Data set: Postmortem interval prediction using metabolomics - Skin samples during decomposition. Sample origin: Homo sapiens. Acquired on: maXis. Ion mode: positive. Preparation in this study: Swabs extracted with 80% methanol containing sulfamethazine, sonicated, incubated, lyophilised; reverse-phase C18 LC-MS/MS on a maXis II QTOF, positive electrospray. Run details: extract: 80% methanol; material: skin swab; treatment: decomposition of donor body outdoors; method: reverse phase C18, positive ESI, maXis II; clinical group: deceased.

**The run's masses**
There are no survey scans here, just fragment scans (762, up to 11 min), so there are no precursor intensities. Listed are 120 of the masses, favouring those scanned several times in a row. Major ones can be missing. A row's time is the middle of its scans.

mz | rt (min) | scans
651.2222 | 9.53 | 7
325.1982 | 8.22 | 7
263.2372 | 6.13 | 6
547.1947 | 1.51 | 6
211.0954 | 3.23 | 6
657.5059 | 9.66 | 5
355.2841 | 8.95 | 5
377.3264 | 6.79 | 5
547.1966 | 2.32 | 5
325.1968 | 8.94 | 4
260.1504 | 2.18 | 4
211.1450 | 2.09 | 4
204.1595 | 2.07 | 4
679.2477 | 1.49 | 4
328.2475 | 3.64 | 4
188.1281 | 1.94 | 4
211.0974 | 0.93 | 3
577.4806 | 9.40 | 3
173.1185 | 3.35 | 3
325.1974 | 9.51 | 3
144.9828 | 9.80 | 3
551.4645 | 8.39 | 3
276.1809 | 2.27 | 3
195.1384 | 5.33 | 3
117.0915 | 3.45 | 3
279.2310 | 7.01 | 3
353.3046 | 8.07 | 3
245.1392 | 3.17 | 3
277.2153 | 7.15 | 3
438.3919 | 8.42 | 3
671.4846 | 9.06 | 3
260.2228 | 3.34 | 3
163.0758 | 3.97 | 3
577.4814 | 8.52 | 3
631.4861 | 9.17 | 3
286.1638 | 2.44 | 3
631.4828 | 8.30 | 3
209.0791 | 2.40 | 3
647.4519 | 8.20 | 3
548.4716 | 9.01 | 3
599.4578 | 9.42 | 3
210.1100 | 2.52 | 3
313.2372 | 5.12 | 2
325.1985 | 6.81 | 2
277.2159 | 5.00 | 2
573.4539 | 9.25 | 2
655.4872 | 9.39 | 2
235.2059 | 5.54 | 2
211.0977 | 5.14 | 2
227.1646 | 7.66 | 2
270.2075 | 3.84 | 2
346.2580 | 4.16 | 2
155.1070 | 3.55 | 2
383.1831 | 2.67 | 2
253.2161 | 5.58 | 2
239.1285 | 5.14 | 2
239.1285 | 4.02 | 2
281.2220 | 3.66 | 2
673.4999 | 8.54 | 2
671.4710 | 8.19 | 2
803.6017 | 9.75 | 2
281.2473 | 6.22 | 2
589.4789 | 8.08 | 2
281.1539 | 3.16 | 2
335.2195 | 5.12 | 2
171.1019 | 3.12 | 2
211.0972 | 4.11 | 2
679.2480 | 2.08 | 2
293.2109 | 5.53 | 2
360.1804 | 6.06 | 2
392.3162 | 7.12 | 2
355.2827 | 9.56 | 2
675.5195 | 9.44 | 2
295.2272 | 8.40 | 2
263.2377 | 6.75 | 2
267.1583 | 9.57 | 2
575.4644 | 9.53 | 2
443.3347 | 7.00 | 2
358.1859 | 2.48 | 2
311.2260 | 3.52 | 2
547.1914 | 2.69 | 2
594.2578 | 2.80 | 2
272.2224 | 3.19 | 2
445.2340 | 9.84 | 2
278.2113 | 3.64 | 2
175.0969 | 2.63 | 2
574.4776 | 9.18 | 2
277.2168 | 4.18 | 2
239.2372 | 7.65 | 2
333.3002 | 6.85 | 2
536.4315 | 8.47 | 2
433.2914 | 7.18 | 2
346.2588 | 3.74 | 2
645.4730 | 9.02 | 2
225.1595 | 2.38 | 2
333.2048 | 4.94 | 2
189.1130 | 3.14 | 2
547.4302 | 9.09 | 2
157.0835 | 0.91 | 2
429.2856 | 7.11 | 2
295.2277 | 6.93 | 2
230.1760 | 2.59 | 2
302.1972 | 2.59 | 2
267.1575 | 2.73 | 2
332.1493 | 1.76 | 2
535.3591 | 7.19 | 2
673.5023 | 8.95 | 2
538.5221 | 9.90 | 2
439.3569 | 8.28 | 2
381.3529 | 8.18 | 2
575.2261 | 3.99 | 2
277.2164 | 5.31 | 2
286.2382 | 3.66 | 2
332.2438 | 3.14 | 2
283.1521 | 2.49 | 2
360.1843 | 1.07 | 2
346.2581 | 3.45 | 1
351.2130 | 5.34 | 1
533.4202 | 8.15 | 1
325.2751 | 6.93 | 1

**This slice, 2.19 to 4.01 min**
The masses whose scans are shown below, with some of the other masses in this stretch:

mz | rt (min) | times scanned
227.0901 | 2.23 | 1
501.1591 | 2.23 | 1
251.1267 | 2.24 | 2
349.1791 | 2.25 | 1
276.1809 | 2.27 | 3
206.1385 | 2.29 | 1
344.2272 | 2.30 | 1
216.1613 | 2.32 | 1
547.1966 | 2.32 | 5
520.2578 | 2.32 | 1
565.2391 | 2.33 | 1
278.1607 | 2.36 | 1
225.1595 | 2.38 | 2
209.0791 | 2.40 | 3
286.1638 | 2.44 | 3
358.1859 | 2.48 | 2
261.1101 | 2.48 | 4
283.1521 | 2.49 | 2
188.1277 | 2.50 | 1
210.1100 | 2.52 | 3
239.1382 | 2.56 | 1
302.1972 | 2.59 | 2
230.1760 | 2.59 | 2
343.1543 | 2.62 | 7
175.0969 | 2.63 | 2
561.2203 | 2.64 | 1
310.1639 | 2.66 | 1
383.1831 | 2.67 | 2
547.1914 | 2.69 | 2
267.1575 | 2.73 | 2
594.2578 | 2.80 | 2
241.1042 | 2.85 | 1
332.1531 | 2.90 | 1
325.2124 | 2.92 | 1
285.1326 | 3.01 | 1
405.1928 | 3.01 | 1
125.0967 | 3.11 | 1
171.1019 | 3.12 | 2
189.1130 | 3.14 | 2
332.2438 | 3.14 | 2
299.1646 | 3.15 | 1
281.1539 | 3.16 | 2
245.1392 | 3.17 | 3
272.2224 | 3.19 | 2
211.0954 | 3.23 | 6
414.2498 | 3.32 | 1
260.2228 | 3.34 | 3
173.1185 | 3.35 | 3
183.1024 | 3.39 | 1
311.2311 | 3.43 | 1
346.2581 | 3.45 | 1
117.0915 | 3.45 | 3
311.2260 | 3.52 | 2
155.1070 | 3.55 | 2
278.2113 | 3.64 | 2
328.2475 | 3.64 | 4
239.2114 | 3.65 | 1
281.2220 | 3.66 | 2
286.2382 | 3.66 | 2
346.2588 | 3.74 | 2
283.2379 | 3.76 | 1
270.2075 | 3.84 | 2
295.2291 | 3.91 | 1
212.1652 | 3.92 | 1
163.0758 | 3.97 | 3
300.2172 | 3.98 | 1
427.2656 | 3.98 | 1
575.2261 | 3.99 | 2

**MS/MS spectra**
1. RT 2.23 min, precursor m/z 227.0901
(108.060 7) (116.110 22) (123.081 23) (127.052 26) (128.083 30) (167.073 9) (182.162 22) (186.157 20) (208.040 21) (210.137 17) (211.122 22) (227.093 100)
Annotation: Tentative composition C11H15O5+. This scan alone may not settle the call.

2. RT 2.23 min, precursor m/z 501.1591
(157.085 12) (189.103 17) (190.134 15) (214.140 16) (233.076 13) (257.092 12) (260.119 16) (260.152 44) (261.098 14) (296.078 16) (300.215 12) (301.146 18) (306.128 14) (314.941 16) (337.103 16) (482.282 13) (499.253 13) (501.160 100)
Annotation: Ion C20H30NaO13+, likely [M+Na]+ of C20H30O13; structure open. Another ion of the same compound would help confirm this. Confidence 0.71.
Assigned peaks:
  233.076 = C11H14NaO4+
  261.098 = C11H17O7+
  301.146 = C18H21O4+
  501.160 = precursor

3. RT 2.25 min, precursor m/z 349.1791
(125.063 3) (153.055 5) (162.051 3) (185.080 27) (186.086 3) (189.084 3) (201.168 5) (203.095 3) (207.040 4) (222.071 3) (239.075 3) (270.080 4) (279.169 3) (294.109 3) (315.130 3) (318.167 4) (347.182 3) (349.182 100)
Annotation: [M+Na]+ of C14H30O8, probably heptaethylene glycol, OCCOCCOCCOCCOCCOCCOCCO. Another ion of the same compound would help confirm this. Confidence 0.81.
Assigned peaks:
  153.055 = C8H9O3+
  349.182 = precursor

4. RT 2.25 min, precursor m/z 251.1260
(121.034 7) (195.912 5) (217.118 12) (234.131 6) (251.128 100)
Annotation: Tentative composition C12H20NaO4+. Another ion of the same compound would help confirm this.

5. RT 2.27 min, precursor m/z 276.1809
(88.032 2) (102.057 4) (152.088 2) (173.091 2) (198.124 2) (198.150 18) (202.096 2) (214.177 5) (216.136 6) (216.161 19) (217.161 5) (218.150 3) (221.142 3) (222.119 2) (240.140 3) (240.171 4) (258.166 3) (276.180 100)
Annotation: Ion C13H26NO5+, likely [M+H]+ of C13H25NO5; structure open. This scan alone may not settle the call. Confidence 0.87.
Assigned peaks:
  102.057 = C4H8NO2+
  198.150 = C11H20NO2+ (C2H6O3 lost)
  216.161 = C11H22NO3+ (C2H4O2 lost)
  276.180 = precursor

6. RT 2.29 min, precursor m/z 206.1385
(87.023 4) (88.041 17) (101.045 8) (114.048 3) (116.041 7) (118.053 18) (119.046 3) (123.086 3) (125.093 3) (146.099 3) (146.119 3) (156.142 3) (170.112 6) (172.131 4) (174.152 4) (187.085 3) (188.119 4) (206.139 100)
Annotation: Composition C9H20NO4+; not identified further. This scan alone may not settle the call.

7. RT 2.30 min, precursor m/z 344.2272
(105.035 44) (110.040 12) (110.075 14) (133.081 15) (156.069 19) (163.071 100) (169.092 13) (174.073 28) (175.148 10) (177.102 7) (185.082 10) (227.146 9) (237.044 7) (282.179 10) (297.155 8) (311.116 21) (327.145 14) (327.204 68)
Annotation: Composition C14H34NO8+; not identified further. This scan alone may not settle the call. Much of the strong signal is not assigned to this ion.

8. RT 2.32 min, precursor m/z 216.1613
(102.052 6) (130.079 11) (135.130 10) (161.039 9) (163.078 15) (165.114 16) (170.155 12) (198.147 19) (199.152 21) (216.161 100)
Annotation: Composition C11H22NO3+; not identified further. This scan alone may not settle the call.

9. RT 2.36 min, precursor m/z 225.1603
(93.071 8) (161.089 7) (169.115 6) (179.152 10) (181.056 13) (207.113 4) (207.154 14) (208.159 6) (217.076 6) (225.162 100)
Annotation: Composition C12H21N2O2+; not identified further. This scan alone may not settle the call.

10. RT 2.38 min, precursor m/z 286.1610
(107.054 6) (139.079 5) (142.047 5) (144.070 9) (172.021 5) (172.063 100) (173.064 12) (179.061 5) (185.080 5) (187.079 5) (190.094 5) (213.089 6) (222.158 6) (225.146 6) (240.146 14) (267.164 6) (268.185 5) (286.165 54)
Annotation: Composition C14H24NO5+; not identified further. This scan alone may not settle the call. Much of the strong signal is not assigned to this ion.

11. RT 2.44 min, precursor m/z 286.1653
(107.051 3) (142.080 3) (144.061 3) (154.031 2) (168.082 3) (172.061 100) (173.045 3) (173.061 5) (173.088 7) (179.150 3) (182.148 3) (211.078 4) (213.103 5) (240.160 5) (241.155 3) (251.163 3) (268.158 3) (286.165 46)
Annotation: Ion C14H24NO5+, likely [M+H]+ of C14H23NO5; structure open. Confidence 0.90. Likely class: Carboxylic acids and derivatives. This scan alone may not settle the call.
Assigned peaks:
  172.061 = C7H10NO4+
  240.160 = C13H22NO3+ (CH2O2 lost)
  286.165 = precursor

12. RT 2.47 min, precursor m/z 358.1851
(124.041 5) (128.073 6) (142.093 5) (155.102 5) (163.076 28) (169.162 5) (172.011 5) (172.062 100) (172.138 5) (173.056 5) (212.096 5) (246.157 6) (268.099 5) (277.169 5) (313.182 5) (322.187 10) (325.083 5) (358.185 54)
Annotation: Tentative composition C17H28NO7+. This scan alone may not settle the call. Confidence 0.77.
Assigned peaks:
  163.076 = C10H11O2+
  172.062 = C7H10NO4+
  358.185 = precursor

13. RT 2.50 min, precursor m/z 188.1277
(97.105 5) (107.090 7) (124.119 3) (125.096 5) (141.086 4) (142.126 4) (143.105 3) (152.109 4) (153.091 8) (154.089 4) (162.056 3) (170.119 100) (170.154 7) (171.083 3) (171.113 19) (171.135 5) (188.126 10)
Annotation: Ion C9H18NO3+, likely [M+H]+ of C9H17NO3; structure open. This scan alone may not settle the call. Confidence 0.90.
Candidates for C9H17NO3 [M+H]+, with the chance of each:
  8-amino-7-oxononanoic acid, CC(N)C(=O)CCCCCC(=O)O, p=0.25
  none of these, p=0.75
Assigned peaks:
  125.096 = C8H13O+ (CH5NO2 lost)
  152.109 = C9H14NO+ (2 H2O lost)
  153.091 = C9H13O2+ (H2O + NH3 lost)
  170.119 = C9H16NO2+ (H2O lost)

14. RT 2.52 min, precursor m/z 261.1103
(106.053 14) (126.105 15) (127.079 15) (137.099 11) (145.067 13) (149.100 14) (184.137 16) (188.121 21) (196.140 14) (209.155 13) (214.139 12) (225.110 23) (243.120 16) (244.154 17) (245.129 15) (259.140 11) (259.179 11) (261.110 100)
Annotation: Tentative composition C13H18NaO4+. Another ion of the same compound would help confirm this.

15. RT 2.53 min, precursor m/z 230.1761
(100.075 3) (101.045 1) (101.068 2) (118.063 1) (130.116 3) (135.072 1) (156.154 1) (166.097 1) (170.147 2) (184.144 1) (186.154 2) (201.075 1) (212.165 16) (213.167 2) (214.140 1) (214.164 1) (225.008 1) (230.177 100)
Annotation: Tentative composition C12H24NO3+. Confidence 0.70.
Assigned peaks:
  100.075 = C5H10NO+
  212.165 = C12H22NO2+ (H2O lost)
  230.177 = precursor

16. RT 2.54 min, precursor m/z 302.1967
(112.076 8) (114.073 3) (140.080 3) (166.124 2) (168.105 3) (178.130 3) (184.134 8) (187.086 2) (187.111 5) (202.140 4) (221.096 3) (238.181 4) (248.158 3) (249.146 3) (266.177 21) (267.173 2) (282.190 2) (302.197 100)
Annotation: Tentative composition C15H28NO5+. This scan alone may not settle the call. Confidence 0.78.
Assigned peaks:
  112.076 = C6H10NO+
  166.124 = C10H16NO+
  184.134 = C10H18NO2+
  187.111 = C13H15O+
  238.181 = C14H24NO2+ (CH2O2 + H2O lost)
  249.146 = C15H21O3+ (2 H2O + NH3 lost)
  266.177 = C15H24NO3+ (2 H2O lost)
  302.197 = precursor

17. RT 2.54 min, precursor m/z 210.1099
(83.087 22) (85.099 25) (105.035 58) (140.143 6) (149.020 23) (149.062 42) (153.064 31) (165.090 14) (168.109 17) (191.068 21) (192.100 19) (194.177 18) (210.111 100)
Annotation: Appears at about the same time as scan 13, and together they fit one molecule, C9H17NO3, as [M+H]+ there and [M+Na]+ here. Without that clue: Composition C11H16NO3+; not identified further. This scan alone may not settle the call.

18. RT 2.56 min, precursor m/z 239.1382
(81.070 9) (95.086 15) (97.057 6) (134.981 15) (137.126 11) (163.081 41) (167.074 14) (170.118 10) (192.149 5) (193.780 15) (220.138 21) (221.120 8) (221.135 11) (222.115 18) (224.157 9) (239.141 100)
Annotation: Small ions: 95.086 C7H11+, 81.070 C6H9+.

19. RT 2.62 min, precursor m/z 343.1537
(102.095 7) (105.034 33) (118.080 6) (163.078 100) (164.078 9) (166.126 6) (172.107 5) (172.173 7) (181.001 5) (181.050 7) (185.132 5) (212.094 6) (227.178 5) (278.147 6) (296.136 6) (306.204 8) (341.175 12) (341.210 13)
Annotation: Composition C20H23O5+; not identified further. Much of the strong signal is not assigned to this ion.

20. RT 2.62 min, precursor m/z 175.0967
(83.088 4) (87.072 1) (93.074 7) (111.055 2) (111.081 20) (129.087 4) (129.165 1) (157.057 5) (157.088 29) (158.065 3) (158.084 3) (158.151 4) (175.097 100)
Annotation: Composition C8H15O4+; not identified further. This scan alone may not settle the call.

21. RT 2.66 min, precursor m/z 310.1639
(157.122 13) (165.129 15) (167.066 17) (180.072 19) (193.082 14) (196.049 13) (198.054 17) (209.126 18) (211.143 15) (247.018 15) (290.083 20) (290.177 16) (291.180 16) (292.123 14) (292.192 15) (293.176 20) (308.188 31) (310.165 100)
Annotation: Composition C14H25NNaO5+; not identified further. Another ion of the same compound would help confirm this.

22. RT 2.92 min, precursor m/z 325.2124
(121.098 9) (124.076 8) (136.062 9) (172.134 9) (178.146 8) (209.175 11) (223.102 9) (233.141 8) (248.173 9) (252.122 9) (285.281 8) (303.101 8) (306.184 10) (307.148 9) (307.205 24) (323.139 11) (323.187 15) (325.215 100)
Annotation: Losses from the precursor: H2O to 307.205.

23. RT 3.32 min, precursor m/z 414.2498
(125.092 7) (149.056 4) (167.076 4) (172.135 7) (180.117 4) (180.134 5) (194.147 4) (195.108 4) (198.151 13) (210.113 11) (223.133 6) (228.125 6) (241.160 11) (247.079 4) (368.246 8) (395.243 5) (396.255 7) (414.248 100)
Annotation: Losses from the precursor: CH2O2 to 368.246.

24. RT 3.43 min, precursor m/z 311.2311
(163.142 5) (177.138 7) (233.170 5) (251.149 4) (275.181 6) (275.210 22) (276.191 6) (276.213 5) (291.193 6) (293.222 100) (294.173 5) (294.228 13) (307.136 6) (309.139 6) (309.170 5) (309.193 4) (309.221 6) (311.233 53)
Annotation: Tentative composition C17H31N2O3+. Confidence 0.60.
Assigned peaks:
  177.138 = C11H17N2+
  275.210 = C17H27N2O+ (2 H2O lost)
  293.222 = C17H29N2O2+ (H2O lost)
  311.233 = precursor

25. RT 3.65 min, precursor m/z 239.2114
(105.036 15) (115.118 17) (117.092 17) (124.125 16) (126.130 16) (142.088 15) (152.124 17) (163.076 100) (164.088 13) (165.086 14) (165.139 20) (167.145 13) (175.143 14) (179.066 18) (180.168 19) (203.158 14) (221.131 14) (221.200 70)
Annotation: Losses from the precursor: H2O to 221.200. Small ions: 167.145 C11H19O+.

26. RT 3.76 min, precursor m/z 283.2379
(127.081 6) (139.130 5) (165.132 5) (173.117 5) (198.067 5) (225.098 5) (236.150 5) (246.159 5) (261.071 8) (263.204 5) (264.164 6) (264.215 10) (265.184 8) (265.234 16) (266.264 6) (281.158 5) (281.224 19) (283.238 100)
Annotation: Unassigned.

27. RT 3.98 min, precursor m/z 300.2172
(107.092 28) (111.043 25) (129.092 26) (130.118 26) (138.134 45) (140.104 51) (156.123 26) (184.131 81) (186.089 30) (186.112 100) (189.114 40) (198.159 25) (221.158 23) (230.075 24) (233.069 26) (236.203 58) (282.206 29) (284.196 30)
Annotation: Losses from the precursor: H2O to 282.206, CH2O2 + H2O to 236.203.

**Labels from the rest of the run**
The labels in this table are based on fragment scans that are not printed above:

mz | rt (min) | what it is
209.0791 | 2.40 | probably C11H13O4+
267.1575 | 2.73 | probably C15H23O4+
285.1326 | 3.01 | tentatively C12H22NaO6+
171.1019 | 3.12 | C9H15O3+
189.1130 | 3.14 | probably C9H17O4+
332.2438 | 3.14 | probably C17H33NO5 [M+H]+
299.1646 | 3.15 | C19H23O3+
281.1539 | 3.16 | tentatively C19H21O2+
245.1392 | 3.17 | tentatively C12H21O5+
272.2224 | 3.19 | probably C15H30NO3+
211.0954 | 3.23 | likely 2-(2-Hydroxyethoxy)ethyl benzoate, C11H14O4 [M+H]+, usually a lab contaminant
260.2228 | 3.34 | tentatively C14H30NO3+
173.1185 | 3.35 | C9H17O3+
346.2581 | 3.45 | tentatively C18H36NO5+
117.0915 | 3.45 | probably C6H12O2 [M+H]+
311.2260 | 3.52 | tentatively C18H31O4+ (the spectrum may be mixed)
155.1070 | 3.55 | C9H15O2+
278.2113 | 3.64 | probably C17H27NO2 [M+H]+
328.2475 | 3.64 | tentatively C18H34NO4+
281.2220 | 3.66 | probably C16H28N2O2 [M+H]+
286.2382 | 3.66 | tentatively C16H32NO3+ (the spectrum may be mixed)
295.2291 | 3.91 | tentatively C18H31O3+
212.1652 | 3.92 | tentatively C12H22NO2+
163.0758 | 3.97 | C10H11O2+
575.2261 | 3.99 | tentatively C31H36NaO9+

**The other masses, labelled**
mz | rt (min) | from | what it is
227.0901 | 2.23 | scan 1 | tentatively C11H15O5+
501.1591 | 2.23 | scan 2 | probably C20H30O13 [M+Na]+
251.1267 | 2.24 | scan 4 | tentatively C12H20NaO4+
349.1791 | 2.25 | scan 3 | likely heptaethylene glycol, C14H30O8 [M+Na]+, usually a lab contaminant
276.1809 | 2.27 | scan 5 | probably C13H25NO5 [M+H]+
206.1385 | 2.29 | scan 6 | probably C9H20NO4+
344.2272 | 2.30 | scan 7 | probably C14H34NO8+ (the spectrum may be mixed)
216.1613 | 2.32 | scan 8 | probably C11H22NO3+
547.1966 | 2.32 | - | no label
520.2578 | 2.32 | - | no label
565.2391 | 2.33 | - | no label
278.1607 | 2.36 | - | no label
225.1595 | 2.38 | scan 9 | probably C12H21N2O2+
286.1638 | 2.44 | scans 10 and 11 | probably C14H23NO5 [M+H]+
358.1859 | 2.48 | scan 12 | tentatively C17H28NO7+
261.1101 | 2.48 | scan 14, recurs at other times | tentatively C13H18NaO4+ (perhaps background, or a peak's tail)
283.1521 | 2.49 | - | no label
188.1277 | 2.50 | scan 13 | probably C9H17NO3 [M+H]+
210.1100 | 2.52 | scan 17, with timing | probably C11H16NO3+, though it may just be [M+Na]+ of the molecule that gives 188.1277 (C9H17NO3)
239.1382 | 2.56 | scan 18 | no label
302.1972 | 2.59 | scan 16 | tentatively C15H28NO5+
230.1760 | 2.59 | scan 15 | tentatively C12H24NO3+
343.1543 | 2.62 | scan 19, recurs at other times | probably C20H23O5+ (the spectrum may be mixed) (perhaps background, or a peak's tail)
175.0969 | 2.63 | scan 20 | probably C8H15O4+
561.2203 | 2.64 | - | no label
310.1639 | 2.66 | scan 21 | probably C14H25NNaO5+
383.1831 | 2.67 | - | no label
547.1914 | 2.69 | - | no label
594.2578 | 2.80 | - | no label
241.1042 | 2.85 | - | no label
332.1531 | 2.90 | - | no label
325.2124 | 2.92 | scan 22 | no label
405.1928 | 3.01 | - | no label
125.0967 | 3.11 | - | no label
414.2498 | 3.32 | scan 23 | no label
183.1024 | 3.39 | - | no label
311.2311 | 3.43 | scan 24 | tentatively C17H31N2O3+
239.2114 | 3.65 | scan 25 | no label
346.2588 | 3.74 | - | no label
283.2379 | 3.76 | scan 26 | no label
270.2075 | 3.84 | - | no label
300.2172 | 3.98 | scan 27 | no label
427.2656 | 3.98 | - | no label